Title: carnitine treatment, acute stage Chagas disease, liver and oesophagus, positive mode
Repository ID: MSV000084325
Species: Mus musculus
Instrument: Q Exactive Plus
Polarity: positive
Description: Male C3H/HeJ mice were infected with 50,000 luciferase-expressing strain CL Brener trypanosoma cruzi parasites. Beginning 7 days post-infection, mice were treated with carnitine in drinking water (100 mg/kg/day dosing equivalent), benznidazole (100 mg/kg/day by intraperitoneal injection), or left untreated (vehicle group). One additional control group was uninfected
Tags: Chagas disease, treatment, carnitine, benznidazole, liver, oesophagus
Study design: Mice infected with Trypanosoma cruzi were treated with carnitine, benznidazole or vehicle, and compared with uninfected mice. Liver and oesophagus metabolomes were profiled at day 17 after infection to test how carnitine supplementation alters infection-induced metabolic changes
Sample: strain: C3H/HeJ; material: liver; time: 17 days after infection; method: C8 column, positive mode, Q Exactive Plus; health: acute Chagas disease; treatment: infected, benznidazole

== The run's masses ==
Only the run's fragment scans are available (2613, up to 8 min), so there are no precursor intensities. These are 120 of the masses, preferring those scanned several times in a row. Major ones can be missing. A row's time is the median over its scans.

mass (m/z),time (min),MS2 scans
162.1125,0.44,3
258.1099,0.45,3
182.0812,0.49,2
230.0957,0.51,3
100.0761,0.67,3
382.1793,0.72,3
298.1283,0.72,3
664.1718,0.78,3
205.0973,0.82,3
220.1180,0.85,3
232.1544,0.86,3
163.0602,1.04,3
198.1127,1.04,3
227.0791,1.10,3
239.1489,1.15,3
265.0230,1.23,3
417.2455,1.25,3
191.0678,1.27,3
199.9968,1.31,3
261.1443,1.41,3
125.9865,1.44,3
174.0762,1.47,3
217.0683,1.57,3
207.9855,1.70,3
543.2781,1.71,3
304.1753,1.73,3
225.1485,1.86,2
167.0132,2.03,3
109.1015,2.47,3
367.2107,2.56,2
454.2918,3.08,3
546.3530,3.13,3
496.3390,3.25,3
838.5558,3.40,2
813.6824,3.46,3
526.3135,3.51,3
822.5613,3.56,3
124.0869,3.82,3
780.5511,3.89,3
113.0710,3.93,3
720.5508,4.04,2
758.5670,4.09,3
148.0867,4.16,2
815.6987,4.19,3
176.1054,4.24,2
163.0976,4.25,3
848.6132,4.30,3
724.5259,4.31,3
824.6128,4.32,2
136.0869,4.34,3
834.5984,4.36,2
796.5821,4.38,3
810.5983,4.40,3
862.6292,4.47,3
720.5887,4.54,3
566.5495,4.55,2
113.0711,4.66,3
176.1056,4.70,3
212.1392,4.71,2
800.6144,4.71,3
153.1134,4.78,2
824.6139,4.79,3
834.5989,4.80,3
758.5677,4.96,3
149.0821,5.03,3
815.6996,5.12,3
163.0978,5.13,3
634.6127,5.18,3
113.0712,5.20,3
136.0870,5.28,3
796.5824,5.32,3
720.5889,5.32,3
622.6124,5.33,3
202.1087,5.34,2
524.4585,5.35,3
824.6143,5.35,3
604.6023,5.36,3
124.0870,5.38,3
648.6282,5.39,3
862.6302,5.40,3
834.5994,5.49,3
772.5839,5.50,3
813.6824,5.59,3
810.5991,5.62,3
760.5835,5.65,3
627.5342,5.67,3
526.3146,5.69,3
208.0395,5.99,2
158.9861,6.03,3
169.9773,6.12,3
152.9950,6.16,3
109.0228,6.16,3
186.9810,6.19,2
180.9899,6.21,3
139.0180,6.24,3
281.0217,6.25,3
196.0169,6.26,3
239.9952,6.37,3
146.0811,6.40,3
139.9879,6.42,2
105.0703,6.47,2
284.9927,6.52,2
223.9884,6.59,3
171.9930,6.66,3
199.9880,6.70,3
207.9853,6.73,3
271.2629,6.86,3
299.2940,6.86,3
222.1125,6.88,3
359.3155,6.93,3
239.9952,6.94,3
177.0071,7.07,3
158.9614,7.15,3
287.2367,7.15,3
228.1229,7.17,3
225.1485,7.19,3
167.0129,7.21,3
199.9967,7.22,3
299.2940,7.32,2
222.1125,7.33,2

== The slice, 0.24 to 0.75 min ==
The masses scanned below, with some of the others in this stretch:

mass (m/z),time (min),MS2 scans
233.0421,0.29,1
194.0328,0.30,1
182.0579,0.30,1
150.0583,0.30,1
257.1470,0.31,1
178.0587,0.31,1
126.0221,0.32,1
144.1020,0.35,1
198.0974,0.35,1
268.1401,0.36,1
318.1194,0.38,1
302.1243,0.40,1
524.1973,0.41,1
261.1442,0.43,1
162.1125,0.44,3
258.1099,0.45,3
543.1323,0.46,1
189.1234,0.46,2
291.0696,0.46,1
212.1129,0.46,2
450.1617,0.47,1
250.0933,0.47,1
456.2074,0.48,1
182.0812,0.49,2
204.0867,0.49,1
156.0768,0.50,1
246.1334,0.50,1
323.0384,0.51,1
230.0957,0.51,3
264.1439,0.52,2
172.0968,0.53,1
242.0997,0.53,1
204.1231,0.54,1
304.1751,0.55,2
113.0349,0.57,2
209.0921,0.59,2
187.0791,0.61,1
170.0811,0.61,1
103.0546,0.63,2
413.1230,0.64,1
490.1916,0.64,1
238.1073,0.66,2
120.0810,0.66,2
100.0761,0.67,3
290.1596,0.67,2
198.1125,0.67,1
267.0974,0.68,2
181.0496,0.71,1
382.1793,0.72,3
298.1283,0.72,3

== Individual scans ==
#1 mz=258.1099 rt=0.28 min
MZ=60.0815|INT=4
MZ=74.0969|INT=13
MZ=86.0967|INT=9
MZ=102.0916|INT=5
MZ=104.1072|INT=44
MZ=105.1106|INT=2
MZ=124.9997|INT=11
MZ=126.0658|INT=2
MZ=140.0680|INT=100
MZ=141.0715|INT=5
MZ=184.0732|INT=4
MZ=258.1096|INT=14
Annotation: The ion is C8H21NO6P+. Much of the strong signal is not assigned to this ion.

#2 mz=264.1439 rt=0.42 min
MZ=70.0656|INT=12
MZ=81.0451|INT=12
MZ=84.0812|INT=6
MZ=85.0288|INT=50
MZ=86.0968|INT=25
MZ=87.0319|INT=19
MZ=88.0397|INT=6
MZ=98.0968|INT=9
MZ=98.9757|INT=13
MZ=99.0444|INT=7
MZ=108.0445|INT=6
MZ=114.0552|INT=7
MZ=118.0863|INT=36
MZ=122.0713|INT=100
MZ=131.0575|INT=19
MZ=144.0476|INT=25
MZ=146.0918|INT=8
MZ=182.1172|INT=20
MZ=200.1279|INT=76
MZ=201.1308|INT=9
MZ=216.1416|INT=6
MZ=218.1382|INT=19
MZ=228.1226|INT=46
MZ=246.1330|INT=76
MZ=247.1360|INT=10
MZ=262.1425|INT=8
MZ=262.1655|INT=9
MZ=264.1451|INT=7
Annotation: acylcarnitine; CAR 4:0;O2; C11H21NO6; [M+H]+.
Fragment ions: 246.1330 = C11H20NO5+ | 228.1226 = C11H18NO4+ | 218.1382 = C10H20NO4+ | 200.1279 = C10H18NO3+ | 182.1172 = C10H16NO2+ | 118.0863 = C5H12NO2+ | 114.0552 = C5H8NO2+ | 108.0445 = C6H6NO+ | 99.0444 = C5H7O2+ | 98.0968 = C6H12N+ | 88.0397 = C3H6NO2+ | 86.0968 = C5H12N+ | 85.0288 = C4H5O2+ | 84.0812 = C5H10N+ | 70.0656 = C4H8N+

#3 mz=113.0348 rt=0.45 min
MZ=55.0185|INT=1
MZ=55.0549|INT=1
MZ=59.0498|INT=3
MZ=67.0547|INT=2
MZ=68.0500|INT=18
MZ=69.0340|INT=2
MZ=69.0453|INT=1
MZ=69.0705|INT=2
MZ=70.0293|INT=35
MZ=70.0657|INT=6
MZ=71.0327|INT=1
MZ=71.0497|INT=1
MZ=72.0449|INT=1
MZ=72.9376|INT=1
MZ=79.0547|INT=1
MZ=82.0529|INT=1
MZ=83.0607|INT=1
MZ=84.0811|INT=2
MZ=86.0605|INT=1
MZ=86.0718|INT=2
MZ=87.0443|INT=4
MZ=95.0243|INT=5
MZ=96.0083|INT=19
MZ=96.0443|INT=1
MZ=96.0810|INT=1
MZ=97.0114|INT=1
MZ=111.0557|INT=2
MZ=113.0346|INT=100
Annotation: Tentatively Uracil, O=c1cc[nH]c(=O)[nH]1 (C4H4N2O2, [M+H]+).
Structure candidates for C4H4N2O2 [M+H]+, most likely first: 0.56 Uracil, O=c1cc[nH]c(=O)[nH]1 | 0.44 not listed
Fragment ions: 113.0346 = precursor | 96.0083 = C4H2NO2+ | 95.0243 = C4H3N2O+ | 70.0293 = C3H4NO+

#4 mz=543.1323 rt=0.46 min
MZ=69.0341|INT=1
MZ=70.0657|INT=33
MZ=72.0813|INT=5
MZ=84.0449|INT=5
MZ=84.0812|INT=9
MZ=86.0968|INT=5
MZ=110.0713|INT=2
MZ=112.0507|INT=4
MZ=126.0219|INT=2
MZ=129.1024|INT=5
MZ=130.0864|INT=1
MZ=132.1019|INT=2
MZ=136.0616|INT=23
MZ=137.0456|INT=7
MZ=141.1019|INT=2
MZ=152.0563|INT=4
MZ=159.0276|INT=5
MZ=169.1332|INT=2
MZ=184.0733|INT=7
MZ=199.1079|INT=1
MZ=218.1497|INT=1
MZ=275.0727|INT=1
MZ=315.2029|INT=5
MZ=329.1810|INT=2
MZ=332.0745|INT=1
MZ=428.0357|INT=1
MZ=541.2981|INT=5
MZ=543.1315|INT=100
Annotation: Low-mass fragments fit 112.0507 C4H6N3O+, 110.0713 C5H8N3+, 86.0968 C5H12N+, 84.0812 C5H10N+, 84.0449 C4H6NO+, 72.0813 C4H10N+, 70.0657 C4H8N+. Commonly read as 84.0812 (lysine or pipecolate immonium), 70.0657 (proline immonium), though other structures fit.

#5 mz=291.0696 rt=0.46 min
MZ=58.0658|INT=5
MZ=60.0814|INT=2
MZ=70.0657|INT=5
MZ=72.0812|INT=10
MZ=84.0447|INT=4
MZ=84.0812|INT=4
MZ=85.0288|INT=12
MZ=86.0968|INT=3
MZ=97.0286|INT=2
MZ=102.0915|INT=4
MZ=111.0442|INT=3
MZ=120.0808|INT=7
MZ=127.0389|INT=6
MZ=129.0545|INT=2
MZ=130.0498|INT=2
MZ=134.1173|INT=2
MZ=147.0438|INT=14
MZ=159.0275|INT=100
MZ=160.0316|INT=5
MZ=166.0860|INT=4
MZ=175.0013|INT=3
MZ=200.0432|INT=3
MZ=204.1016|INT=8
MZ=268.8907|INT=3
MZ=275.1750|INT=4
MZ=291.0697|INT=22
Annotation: Tentatively Inosine, O=c1nc[nH]c2c1ncn2C1OC(CO)C(O)C1O (C10H12N4O5, [M+Na]+).
Structure candidates for C10H12N4O5 [M+Na]+, most likely first: 0.52 Inosine, O=c1nc[nH]c2c1ncn2C1OC(CO)C(O)C1O | 0.03 O=C1N=CN=C2C1C=NN2C1OC(CO)C(O)C1O | 0.45 not listed
Fragment ions: 291.0697 = precursor | 159.0275 = C5H4N4NaO+ | 127.0389 = C6H7O3+ | 120.0808 = C8H10N+ | 85.0288 = C4H5O2+ | 84.0812 = C5H10N+ | 72.0812 = C4H10N+ | 70.0657 = C4H8N+ | 58.0658 = C3H8N+

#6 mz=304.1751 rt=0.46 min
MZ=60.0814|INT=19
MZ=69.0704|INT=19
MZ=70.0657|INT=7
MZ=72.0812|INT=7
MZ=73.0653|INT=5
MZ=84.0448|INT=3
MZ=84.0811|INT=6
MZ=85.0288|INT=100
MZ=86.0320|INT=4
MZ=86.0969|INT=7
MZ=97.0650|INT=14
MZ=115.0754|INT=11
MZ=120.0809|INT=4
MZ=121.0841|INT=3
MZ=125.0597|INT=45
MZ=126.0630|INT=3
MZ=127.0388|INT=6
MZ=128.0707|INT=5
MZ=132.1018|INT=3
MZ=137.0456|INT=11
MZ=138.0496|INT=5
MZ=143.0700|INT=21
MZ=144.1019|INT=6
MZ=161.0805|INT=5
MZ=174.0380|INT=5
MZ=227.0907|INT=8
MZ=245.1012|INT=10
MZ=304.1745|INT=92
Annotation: CAR 7:1;O2, C14H25NO6, [M+H]+; acylcarnitine by its class-specific fragments. The places of the oxygens and of any double bond are not determined.
Fragment ions: 304.1745 = precursor | 245.1012 = C11H17O6+ | 227.0907 = C11H15O5+ | 161.0805 = C7H13O4+ | 144.1019 = C7H14NO2+ | 143.0700 = C7H11O3+ | 137.0456 = C4H9O5+ | 128.0707 = C6H10NO2+ | 127.0388 = C6H7O3+ | 125.0597 = C7H9O2+ | 120.0809 = C8H10N+ | 115.0754 = C6H11O2+ | 97.0650 = C6H9O+ | 86.0969 = C5H12N+ | 85.0288 = C4H5O2+ | 84.0811 = C5H10N+ | 73.0653 = C4H9O+ | 72.0812 = C4H10N+ | 70.0657 = C4H8N+ | 69.0704 = C5H9+ | 60.0814 = C3H10N+

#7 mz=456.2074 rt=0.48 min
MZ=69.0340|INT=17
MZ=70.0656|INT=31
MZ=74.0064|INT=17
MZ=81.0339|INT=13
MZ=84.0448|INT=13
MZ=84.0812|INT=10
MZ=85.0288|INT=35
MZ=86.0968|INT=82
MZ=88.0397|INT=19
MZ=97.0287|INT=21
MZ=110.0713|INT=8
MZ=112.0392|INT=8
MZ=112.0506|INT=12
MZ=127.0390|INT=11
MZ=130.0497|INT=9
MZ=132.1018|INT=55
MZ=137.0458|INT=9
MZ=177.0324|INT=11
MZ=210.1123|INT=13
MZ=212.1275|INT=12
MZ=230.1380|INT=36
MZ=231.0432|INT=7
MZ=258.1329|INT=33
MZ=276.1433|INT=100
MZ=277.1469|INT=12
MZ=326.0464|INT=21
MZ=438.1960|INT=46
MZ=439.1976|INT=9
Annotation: The ion is C18H34NO12+.
Fragment ions: 438.1960 = C18H32NO11+ | 276.1433 = C12H22NO6+ | 258.1329 = C12H20NO5+ | 230.1380 = C11H20NO4+ | 212.1275 = C11H18NO3+ | 210.1123 = C11H16NO3+ | 132.1018 = C6H14NO2+ | 130.0497 = C5H8NO3+ | 127.0390 = C6H7O3+ | 112.0392 = C5H6NO2+ | 97.0287 = C5H5O2+ | 88.0397 = C3H6NO2+ | 86.0968 = C5H12N+ | 85.0288 = C4H5O2+ | 84.0812 = C5H10N+ | 84.0448 = C4H6NO+ | 81.0339 = C5H5O+ | 70.0656 = C4H8N+ | 69.0340 = C4H5O+

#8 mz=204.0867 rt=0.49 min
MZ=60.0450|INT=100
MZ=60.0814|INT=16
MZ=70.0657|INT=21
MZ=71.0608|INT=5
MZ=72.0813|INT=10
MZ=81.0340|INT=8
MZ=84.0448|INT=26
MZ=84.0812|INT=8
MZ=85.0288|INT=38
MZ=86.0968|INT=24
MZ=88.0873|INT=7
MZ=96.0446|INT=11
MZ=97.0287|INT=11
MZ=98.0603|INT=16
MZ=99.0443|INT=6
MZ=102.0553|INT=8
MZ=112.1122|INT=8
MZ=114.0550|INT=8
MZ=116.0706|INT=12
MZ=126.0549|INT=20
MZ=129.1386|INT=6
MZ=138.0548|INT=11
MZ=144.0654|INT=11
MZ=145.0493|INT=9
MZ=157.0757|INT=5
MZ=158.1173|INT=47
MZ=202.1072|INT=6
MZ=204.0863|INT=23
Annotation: The ion is C8H14NO5+.
Structure candidates for C8H15NO6 [M+H-H2O]+, most likely first: 0.15 N-Acetyl-glucopyranosylamine, CC(=O)NC1OC(CO)C(O)C(O)C1O | 0.85 not listed
Fragment ions: 204.0863 = precursor | 145.0493 = C6H9O4+ | 144.0654 = C6H10NO3+ | 138.0548 = C7H8NO2+ | 126.0549 = C6H8NO2+ | 116.0706 = C5H10NO2+ | 114.0550 = C5H8NO2+ | 102.0553 = C4H8NO2+ | 99.0443 = C5H7O2+ | 98.0603 = C5H8NO+ | 97.0287 = C5H5O2+ | 96.0446 = C5H6NO+ | 86.0968 = C5H12N+ | 85.0288 = C4H5O2+ | 84.0812 = C5H10N+ | 84.0448 = C4H6NO+ | 81.0340 = C5H5O+ | 72.0813 = C4H10N+ | 70.0657 = C4H8N+ | 60.0814 = C3H10N+ | 60.0450 = C2H6NO+

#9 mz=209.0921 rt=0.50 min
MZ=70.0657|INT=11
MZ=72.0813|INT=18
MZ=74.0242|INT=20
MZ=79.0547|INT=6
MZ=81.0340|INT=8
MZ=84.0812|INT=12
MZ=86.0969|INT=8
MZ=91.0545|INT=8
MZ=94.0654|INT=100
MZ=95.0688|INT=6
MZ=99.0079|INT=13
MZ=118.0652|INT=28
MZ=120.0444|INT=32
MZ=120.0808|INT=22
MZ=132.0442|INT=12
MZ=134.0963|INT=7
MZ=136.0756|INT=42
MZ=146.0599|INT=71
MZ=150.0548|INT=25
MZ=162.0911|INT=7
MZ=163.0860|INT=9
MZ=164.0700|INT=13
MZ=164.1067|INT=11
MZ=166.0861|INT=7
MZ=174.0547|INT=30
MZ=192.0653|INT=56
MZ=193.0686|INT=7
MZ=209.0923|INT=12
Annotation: [M+H]+ of C10H12N2O3. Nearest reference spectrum Kynurenine, Nc1ccccc1C(=O)CC(N)C(=O)O; the fit is partial, so an isomer is as likely.
Fragment ions: 209.0923 = precursor | 192.0653 = C10H10NO3+ | 174.0547 = C10H8NO2+ | 164.0700 = C9H10NO2+ | 163.0860 = C9H11N2O+ | 150.0548 = C8H8NO2+ | 146.0599 = C9H8NO+ | 136.0756 = C8H10NO+ | 132.0442 = C8H6NO+ | 120.0444 = C7H6NO+ | 118.0652 = C8H8N+ | 99.0079 = C4H3O3+ | 94.0654 = C6H8N+ | 74.0242 = C2H4NO2+

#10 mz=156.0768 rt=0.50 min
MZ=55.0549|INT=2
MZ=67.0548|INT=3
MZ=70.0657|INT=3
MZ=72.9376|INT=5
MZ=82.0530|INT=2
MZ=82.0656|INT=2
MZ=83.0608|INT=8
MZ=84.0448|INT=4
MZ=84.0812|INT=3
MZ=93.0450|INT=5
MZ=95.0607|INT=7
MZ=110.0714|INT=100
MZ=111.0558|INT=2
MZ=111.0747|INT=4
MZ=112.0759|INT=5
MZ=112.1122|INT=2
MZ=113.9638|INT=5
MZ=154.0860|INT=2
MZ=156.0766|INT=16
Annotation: C6H9N3O2, [M+H]+: histidine or an isomer (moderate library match). C(c1cnc[nH]1)C(N)C(=O)O.
Fragment ions: 156.0766 = precursor | 111.0558 = C5H7N2O+ | 110.0714 = C5H8N3+ | 95.0607 = C5H7N2+ | 93.0450 = C5H5N2+ | 83.0608 = C4H7N2+

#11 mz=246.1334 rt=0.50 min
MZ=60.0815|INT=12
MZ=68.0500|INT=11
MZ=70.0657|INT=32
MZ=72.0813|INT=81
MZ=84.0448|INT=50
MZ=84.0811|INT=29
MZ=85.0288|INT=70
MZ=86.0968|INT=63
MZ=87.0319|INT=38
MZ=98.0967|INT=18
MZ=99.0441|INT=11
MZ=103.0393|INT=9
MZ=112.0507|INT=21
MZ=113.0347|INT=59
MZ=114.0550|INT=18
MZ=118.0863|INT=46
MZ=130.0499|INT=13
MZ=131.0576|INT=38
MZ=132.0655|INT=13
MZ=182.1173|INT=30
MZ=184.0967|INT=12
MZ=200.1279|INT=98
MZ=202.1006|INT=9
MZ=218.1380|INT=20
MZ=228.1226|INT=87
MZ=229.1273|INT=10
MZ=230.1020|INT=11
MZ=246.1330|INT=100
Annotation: CAR 4:1;O, C11H19NO5, [M+H]+; acylcarnitine by its class-specific fragments.
Fragment ions: 246.1330 = precursor | 230.1020 = C10H16NO5+ | 228.1226 = C11H18NO4+ | 218.1380 = C10H20NO4+ | 200.1279 = C10H18NO3+ | 184.0967 = C9H14NO3+ | 182.1173 = C10H16NO2+ | 132.0655 = C5H10NO3+ | 130.0499 = C5H8NO3+ | 118.0863 = C5H12NO2+ | 114.0550 = C5H8NO2+ | 103.0393 = C4H7O3+ | 99.0441 = C5H7O2+ | 98.0967 = C6H12N+ | 86.0968 = C5H12N+ | 85.0288 = C4H5O2+ | 84.0811 = C5H10N+ | 84.0448 = C4H6NO+ | 72.0813 = C4H10N+ | 70.0657 = C4H8N+ | 68.0500 = C4H6N+ | 60.0815 = C3H10N+

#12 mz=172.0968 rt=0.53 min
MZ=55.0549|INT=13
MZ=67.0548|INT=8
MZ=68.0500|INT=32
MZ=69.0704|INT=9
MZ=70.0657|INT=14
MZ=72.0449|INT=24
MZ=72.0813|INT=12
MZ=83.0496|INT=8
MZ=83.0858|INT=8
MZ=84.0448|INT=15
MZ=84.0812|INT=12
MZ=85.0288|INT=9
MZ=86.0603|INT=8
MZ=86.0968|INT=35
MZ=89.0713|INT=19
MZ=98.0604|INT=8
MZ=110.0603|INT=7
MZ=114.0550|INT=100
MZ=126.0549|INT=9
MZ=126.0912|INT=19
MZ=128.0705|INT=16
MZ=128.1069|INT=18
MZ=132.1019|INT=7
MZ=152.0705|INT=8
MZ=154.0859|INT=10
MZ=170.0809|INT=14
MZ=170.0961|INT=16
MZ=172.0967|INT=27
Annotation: C8H14NO3+; most likely C8H13NO3 as [M+H]+. No structure assigned.
Fragment ions: 172.0967 = precursor | 154.0859 = C8H12NO2+ | 128.1069 = C7H14NO+ | 128.0705 = C6H10NO2+ | 126.0912 = C7H12NO+ | 126.0549 = C6H8NO2+ | 114.0550 = C5H8NO2+ | 110.0603 = C6H8NO+ | 98.0604 = C5H8NO+ | 86.0968 = C5H12N+ | 86.0603 = C4H8NO+ | 85.0288 = C4H5O2+ | 84.0812 = C5H10N+ | 84.0448 = C4H6NO+ | 83.0858 = C6H11+ | 83.0496 = C5H7O+ | 72.0813 = C4H10N+ | 72.0449 = C3H6NO+ | 70.0657 = C4H8N+ | 69.0704 = C5H9+ | 68.0500 = C4H6N+ | 67.0548 = C5H7+ | 55.0549 = C4H7+

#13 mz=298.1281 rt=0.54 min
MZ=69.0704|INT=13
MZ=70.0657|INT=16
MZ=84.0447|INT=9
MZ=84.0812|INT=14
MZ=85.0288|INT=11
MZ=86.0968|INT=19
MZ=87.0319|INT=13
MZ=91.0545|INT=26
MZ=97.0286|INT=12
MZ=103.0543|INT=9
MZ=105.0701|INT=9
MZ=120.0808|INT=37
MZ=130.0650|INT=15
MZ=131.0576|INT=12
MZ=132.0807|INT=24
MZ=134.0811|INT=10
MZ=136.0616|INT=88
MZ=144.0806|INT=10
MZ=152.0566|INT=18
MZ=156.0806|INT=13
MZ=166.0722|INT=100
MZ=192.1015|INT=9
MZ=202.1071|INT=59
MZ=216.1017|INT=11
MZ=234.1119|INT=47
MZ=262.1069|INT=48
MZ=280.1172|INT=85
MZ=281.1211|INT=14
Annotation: C14H20NO6+; most likely C14H19NO6 as [M+H]+. No structure assigned.
Structure candidates for C14H19NO6 [M+H]+, most likely first: 0.17 O=C(O)C(Cc1ccccc1)NCC(=O)C(O)C(O)CO | 0.14 O=C(O)C(Cc1ccccc1)NCC1(O)OCC(O)C1O | 0.69 not listed
Fragment ions: 280.1172 = C14H18NO5+ | 262.1069 = C14H16NO4+ | 234.1119 = C13H16NO3+ | 216.1017 = C13H14NO2+ | 202.1071 = C9H16NO4+ | 192.1015 = C11H14NO2+ | 166.0722 = C5H12NO5+ | 156.0806 = C11H10N+ | 152.0566 = C4H10NO5+ | 144.0806 = C10H10N+ | 136.0616 = C4H10NO4+ | 134.0811 = C5H12NO3+ | 132.0807 = C9H10N+ | 130.0650 = C9H8N+ | 120.0808 = C8H10N+ | 105.0701 = C8H9+ | 103.0543 = C8H7+ | 97.0286 = C5H5O2+ | 91.0545 = C7H7+ | 86.0968 = C5H12N+ | 85.0288 = C4H5O2+ | 84.0812 = C5H10N+ | 84.0447 = C4H6NO+ | 70.0657 = C4H8N+ | 69.0704 = C5H9+

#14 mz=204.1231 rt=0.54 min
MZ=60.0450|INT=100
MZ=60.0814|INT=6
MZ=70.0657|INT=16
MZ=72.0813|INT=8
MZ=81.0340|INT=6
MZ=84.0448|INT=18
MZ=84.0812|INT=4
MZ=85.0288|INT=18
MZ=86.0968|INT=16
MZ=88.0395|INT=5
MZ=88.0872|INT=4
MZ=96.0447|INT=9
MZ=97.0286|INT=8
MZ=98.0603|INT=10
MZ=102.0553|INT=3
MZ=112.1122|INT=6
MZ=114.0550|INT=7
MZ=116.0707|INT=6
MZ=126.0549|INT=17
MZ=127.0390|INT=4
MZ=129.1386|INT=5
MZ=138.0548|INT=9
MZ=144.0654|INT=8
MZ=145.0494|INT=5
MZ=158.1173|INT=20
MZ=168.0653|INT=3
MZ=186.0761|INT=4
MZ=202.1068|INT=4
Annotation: The ion is C9H18NO4+.
Fragment ions: 158.1173 = C8H16NO2+ | 145.0494 = C6H9O4+ | 144.0654 = C6H10NO3+ | 138.0548 = C7H8NO2+ | 126.0549 = C6H8NO2+ | 116.0707 = C5H10NO2+ | 114.0550 = C5H8NO2+ | 112.1122 = C7H14N+ | 98.0603 = C5H8NO+ | 97.0286 = C5H5O2+ | 96.0447 = C5H6NO+ | 88.0395 = C3H6NO2+ | 86.0968 = C5H12N+ | 85.0288 = C4H5O2+ | 84.0812 = C5H10N+ | 84.0448 = C4H6NO+ | 81.0340 = C5H5O+ | 72.0813 = C4H10N+ | 70.0657 = C4H8N+ | 60.0814 = C3H10N+ | 60.0450 = C2H6NO+

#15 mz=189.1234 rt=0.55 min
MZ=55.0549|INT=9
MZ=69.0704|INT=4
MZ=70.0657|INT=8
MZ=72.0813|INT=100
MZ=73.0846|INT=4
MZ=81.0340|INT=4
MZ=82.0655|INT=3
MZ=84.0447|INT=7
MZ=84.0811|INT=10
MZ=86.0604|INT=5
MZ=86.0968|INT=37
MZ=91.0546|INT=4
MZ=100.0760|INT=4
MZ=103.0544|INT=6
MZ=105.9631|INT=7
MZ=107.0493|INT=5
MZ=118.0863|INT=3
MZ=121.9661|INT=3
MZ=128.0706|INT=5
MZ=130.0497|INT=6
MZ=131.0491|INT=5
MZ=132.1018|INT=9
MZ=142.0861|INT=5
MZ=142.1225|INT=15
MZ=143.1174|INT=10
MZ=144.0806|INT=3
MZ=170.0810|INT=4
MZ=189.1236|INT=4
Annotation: Comes out with scan 12, and the two masses fit one molecule, C8H13NO3, as [M+H]+ there and [M+NH4]+ here. That would make the ion C8H17N2O3+.
Structure candidates for C8H16N2O3 [M+H]+, most likely first: 0.07 Ala-Val, CC(N)C(=O)NC(C(=O)O)C(C)C | 0.05 Val-L-Ala, CC(NC(=O)C(N)C(C)C)C(=O)O | 0.88 not listed
Fragment ions: 189.1236 = precursor | 143.1174 = C7H15N2O+ | 142.0861 = C7H12NO2+ | 132.1018 = C6H14NO2+ | 130.0497 = C5H8NO3+ | 128.0706 = C6H10NO2+ | 107.0493 = C7H7O+ | 91.0546 = C7H7+ | 86.0968 = C5H12N+ | 86.0604 = C4H8NO+ | 84.0811 = C5H10N+ | 84.0447 = C4H6NO+ | 81.0340 = C5H5O+ | 72.0813 = C4H10N+ | 70.0657 = C4H8N+ | 55.0549 = C4H7+

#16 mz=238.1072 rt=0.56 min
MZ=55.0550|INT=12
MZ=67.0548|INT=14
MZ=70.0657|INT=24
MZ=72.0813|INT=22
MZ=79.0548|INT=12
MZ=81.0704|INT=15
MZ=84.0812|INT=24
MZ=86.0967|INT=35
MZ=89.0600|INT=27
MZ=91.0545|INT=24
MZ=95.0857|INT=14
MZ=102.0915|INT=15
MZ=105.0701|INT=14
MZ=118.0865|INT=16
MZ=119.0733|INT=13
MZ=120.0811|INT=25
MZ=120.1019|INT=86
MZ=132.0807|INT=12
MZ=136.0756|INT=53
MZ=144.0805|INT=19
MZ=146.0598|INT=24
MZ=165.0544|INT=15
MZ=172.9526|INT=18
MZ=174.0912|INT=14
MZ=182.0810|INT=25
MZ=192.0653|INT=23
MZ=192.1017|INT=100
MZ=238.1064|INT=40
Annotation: C12H16NO4+; most likely C12H15NO4 as [M+H]+. No structure assigned.
Structure candidates for C12H15NO4 [M+H]+, most likely first: 0.18 3-(4-hydroxyphenyl)-2-(propanoylamino)propanoic acid, CCC(=O)NC(Cc1ccc(O)cc1)C(=O)O | 0.82 not listed
Fragment ions: 238.1064 = precursor | 192.1017 = C11H14NO2+ | 192.0653 = C10H10NO3+ | 182.0810 = C9H12NO3+ | 174.0912 = C11H12NO+ | 165.0544 = C9H9O3+ | 146.0598 = C9H8NO+ | 144.0805 = C10H10N+ | 136.0756 = C8H10NO+ | 132.0807 = C9H10N+ | 120.0811 = C8H10N+ | 119.0733 = C8H9N+• | 118.0865 = C5H12NO2+ | 105.0701 = C8H9+ | 102.0915 = C5H12NO+ | 95.0857 = C7H11+ | 91.0545 = C7H7+ | 89.0600 = C4H9O2+ | 86.0967 = C5H12N+ | 84.0812 = C5H10N+ | 81.0704 = C6H9+ | 79.0548 = C6H7+ | 72.0813 = C4H10N+ | 70.0657 = C4H8N+ | 67.0548 = C5H7+ | 55.0550 = C4H7+

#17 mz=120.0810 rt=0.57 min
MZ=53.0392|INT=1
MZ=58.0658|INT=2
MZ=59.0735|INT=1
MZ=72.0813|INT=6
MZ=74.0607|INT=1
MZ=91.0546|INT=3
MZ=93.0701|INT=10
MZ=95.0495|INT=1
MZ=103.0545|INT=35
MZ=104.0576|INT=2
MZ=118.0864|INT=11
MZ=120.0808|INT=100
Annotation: The ion is C8H10N+. Possibly formed in the source.
Fragment ions: 120.0808 = precursor | 103.0545 = C8H7+ | 93.0701 = C7H9+ | 91.0546 = C7H7+

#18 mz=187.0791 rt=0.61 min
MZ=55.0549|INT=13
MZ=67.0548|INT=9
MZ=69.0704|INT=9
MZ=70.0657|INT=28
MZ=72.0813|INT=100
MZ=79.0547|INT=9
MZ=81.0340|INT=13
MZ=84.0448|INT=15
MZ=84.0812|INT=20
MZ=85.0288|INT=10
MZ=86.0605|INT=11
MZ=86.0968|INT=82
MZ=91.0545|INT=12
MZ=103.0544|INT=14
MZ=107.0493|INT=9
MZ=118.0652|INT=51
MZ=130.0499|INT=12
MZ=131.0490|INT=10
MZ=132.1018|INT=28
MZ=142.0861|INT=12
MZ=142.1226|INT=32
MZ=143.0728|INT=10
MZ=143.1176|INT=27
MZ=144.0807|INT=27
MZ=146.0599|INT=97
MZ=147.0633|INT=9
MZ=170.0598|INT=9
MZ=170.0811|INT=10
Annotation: Ion formula probably C8H12NO4+. The selected precursor is its M+1 isotope peak.

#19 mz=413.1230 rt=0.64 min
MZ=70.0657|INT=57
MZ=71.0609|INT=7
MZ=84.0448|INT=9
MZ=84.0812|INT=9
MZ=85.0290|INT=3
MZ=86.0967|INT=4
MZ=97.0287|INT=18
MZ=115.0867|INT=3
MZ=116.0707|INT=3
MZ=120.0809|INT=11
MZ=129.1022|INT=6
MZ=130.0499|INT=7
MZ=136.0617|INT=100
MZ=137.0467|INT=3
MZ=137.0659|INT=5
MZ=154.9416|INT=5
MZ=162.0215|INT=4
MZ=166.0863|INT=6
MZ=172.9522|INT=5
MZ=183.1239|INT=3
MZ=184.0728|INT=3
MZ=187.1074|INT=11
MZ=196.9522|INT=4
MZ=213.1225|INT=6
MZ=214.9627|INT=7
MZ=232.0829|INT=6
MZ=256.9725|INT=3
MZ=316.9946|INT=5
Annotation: C15H21N6O6S+; most likely C15H20N6O6S as [M+H]+. No structure assigned.
Structure candidates for C15H20N6O6S [M+H]+, most likely first: 0.21 CC(=O)NC(CSCC1OC(n2cnc3c(N)ncnc32)C(O)C1O)C(=O)O (in silico) | 0.79 not listed
Fragment ions: 187.1074 = C8H15N2O3+ | 166.0863 = C9H12NO2+ | 130.0499 = C5H8NO3+ | 129.1022 = C6H13N2O+ | 120.0809 = C8H10N+ | 97.0287 = C5H5O2+ | 86.0967 = C5H12N+ | 84.0812 = C5H10N+ | 84.0448 = C4H6NO+ | 71.0609 = C3H7N2+ | 70.0657 = C4H8N+

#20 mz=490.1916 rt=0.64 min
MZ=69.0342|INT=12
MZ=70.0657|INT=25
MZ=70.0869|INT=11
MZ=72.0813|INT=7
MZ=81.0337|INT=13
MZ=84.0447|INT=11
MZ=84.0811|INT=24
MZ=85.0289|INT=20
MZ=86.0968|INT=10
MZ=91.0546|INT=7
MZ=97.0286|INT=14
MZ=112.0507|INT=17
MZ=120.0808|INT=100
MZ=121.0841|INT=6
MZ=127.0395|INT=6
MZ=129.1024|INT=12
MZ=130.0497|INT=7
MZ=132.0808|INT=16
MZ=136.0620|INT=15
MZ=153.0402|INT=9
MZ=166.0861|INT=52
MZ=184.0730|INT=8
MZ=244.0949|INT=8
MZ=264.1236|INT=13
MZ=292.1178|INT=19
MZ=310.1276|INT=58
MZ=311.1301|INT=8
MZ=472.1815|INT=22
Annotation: C21H32NO12+; most likely C21H31NO12 as [M+H]+. No structure assigned.
Fragment ions: 472.1815 = C21H30NO11+ | 310.1276 = C15H20NO6+ | 292.1178 = C15H18NO5+ | 264.1236 = C14H18NO4+ | 166.0861 = C9H12NO2+ | 153.0402 = C4H9O6+ | 132.0808 = C9H10N+ | 130.0497 = C5H8NO3+ | 127.0395 = C6H7O3+ | 120.0808 = C8H10N+ | 97.0286 = C5H5O2+ | 91.0546 = C7H7+ | 86.0968 = C5H12N+ | 85.0289 = C4H5O2+ | 84.0811 = C5H10N+ | 84.0447 = C4H6NO+ | 81.0337 = C5H5O+ | 72.0813 = C4H10N+ | 70.0657 = C4H8N+ | 69.0342 = C4H5O+

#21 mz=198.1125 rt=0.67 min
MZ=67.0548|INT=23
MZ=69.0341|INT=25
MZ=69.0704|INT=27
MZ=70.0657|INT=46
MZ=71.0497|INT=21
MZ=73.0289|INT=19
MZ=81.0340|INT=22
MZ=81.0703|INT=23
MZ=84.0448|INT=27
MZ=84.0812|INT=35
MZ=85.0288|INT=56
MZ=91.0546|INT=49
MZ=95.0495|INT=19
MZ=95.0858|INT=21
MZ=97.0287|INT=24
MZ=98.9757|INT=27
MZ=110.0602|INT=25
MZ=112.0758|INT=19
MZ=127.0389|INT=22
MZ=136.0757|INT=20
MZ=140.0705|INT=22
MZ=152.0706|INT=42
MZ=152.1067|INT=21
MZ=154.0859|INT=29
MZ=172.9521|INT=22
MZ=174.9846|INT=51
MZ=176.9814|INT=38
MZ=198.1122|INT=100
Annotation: The ion is C10H16NO3+.
Fragment ions: 198.1122 = precursor | 154.0859 = C8H12NO2+ | 152.1067 = C9H14NO+ | 152.0706 = C8H10NO2+ | 140.0705 = C7H10NO2+ | 136.0757 = C8H10NO+ | 127.0389 = C6H7O3+ | 112.0758 = C6H10NO+ | 110.0602 = C6H8NO+ | 97.0287 = C5H5O2+ | 95.0858 = C7H11+ | 95.0495 = C6H7O+ | 91.0546 = C7H7+ | 85.0288 = C4H5O2+ | 84.0812 = C5H10N+ | 84.0448 = C4H6NO+ | 81.0703 = C6H9+ | 81.0340 = C5H5O+ | 73.0289 = C3H5O2+ | 71.0497 = C4H7O+ | 70.0657 = C4H8N+ | 69.0704 = C5H9+ | 69.0341 = C4H5O+ | 67.0548 = C5H7+

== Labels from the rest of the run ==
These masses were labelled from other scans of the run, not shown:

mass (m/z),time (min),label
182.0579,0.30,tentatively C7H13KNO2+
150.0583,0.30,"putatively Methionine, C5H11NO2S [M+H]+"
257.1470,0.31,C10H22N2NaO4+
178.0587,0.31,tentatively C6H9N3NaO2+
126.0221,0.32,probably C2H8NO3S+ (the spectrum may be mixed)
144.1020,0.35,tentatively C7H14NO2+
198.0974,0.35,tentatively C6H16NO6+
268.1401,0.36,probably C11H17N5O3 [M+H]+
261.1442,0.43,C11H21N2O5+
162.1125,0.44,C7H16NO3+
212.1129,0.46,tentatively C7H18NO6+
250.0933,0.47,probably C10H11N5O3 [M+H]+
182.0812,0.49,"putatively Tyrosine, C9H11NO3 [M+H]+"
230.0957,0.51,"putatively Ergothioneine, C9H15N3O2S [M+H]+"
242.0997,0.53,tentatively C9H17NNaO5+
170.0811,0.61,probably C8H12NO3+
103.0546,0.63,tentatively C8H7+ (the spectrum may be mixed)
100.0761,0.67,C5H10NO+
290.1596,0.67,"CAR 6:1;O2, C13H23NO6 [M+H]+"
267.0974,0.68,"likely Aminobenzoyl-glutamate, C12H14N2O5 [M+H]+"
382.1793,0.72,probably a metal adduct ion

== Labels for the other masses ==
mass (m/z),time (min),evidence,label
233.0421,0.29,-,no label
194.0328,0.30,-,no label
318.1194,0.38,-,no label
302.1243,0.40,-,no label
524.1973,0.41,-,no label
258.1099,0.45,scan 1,probably C8H21NO6P+ (the spectrum may be mixed)
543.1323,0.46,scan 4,no label
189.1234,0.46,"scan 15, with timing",probably [M+NH4]+ of the molecule that gives 172.0968 (C8H13NO3)
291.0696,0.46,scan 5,"tentatively Inosine, C10H12N4O5 [M+Na]+"
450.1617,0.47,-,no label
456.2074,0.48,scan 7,C18H34NO12+
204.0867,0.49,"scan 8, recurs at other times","C8H14NO5+ (perhaps background, or a peak's tail)"
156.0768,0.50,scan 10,"tentatively histidine or an isomer, C6H9N3O2 [M+H]+"
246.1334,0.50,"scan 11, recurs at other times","CAR 4:1;O, C11H19NO5 [M+H]+ (perhaps background, or a peak's tail)"
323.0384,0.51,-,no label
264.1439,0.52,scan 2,"CAR 4:0;O2, C11H21NO6 [M+H]+"
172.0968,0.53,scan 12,probably C8H13NO3 [M+H]+
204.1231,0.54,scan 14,C9H18NO4+
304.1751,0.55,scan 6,"CAR 7:1;O2, C14H25NO6 [M+H]+"
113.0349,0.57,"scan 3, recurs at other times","tentatively Uracil, C4H4N2O2 [M+H]+ (perhaps background, or a peak's tail)"
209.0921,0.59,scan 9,"tentatively Kynurenine or an isomer, C10H12N2O3 [M+H]+"
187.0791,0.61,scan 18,perhaps an isotope peak of C8H12NO4+
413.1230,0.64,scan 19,probably C15H20N6O6S [M+H]+
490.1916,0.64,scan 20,probably C21H31NO12 [M+H]+
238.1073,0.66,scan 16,probably C12H15NO4 [M+H]+
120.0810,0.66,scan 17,C8H10N+
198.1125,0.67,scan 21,C10H16NO3+
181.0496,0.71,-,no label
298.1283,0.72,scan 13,probably C14H19NO6 [M+H]+

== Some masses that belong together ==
- At 0.53 min, 2 masses probably come from one molecule, C8H13NO3: 172.0968 [M+H]+ and 189.1234 [M+NH4]+.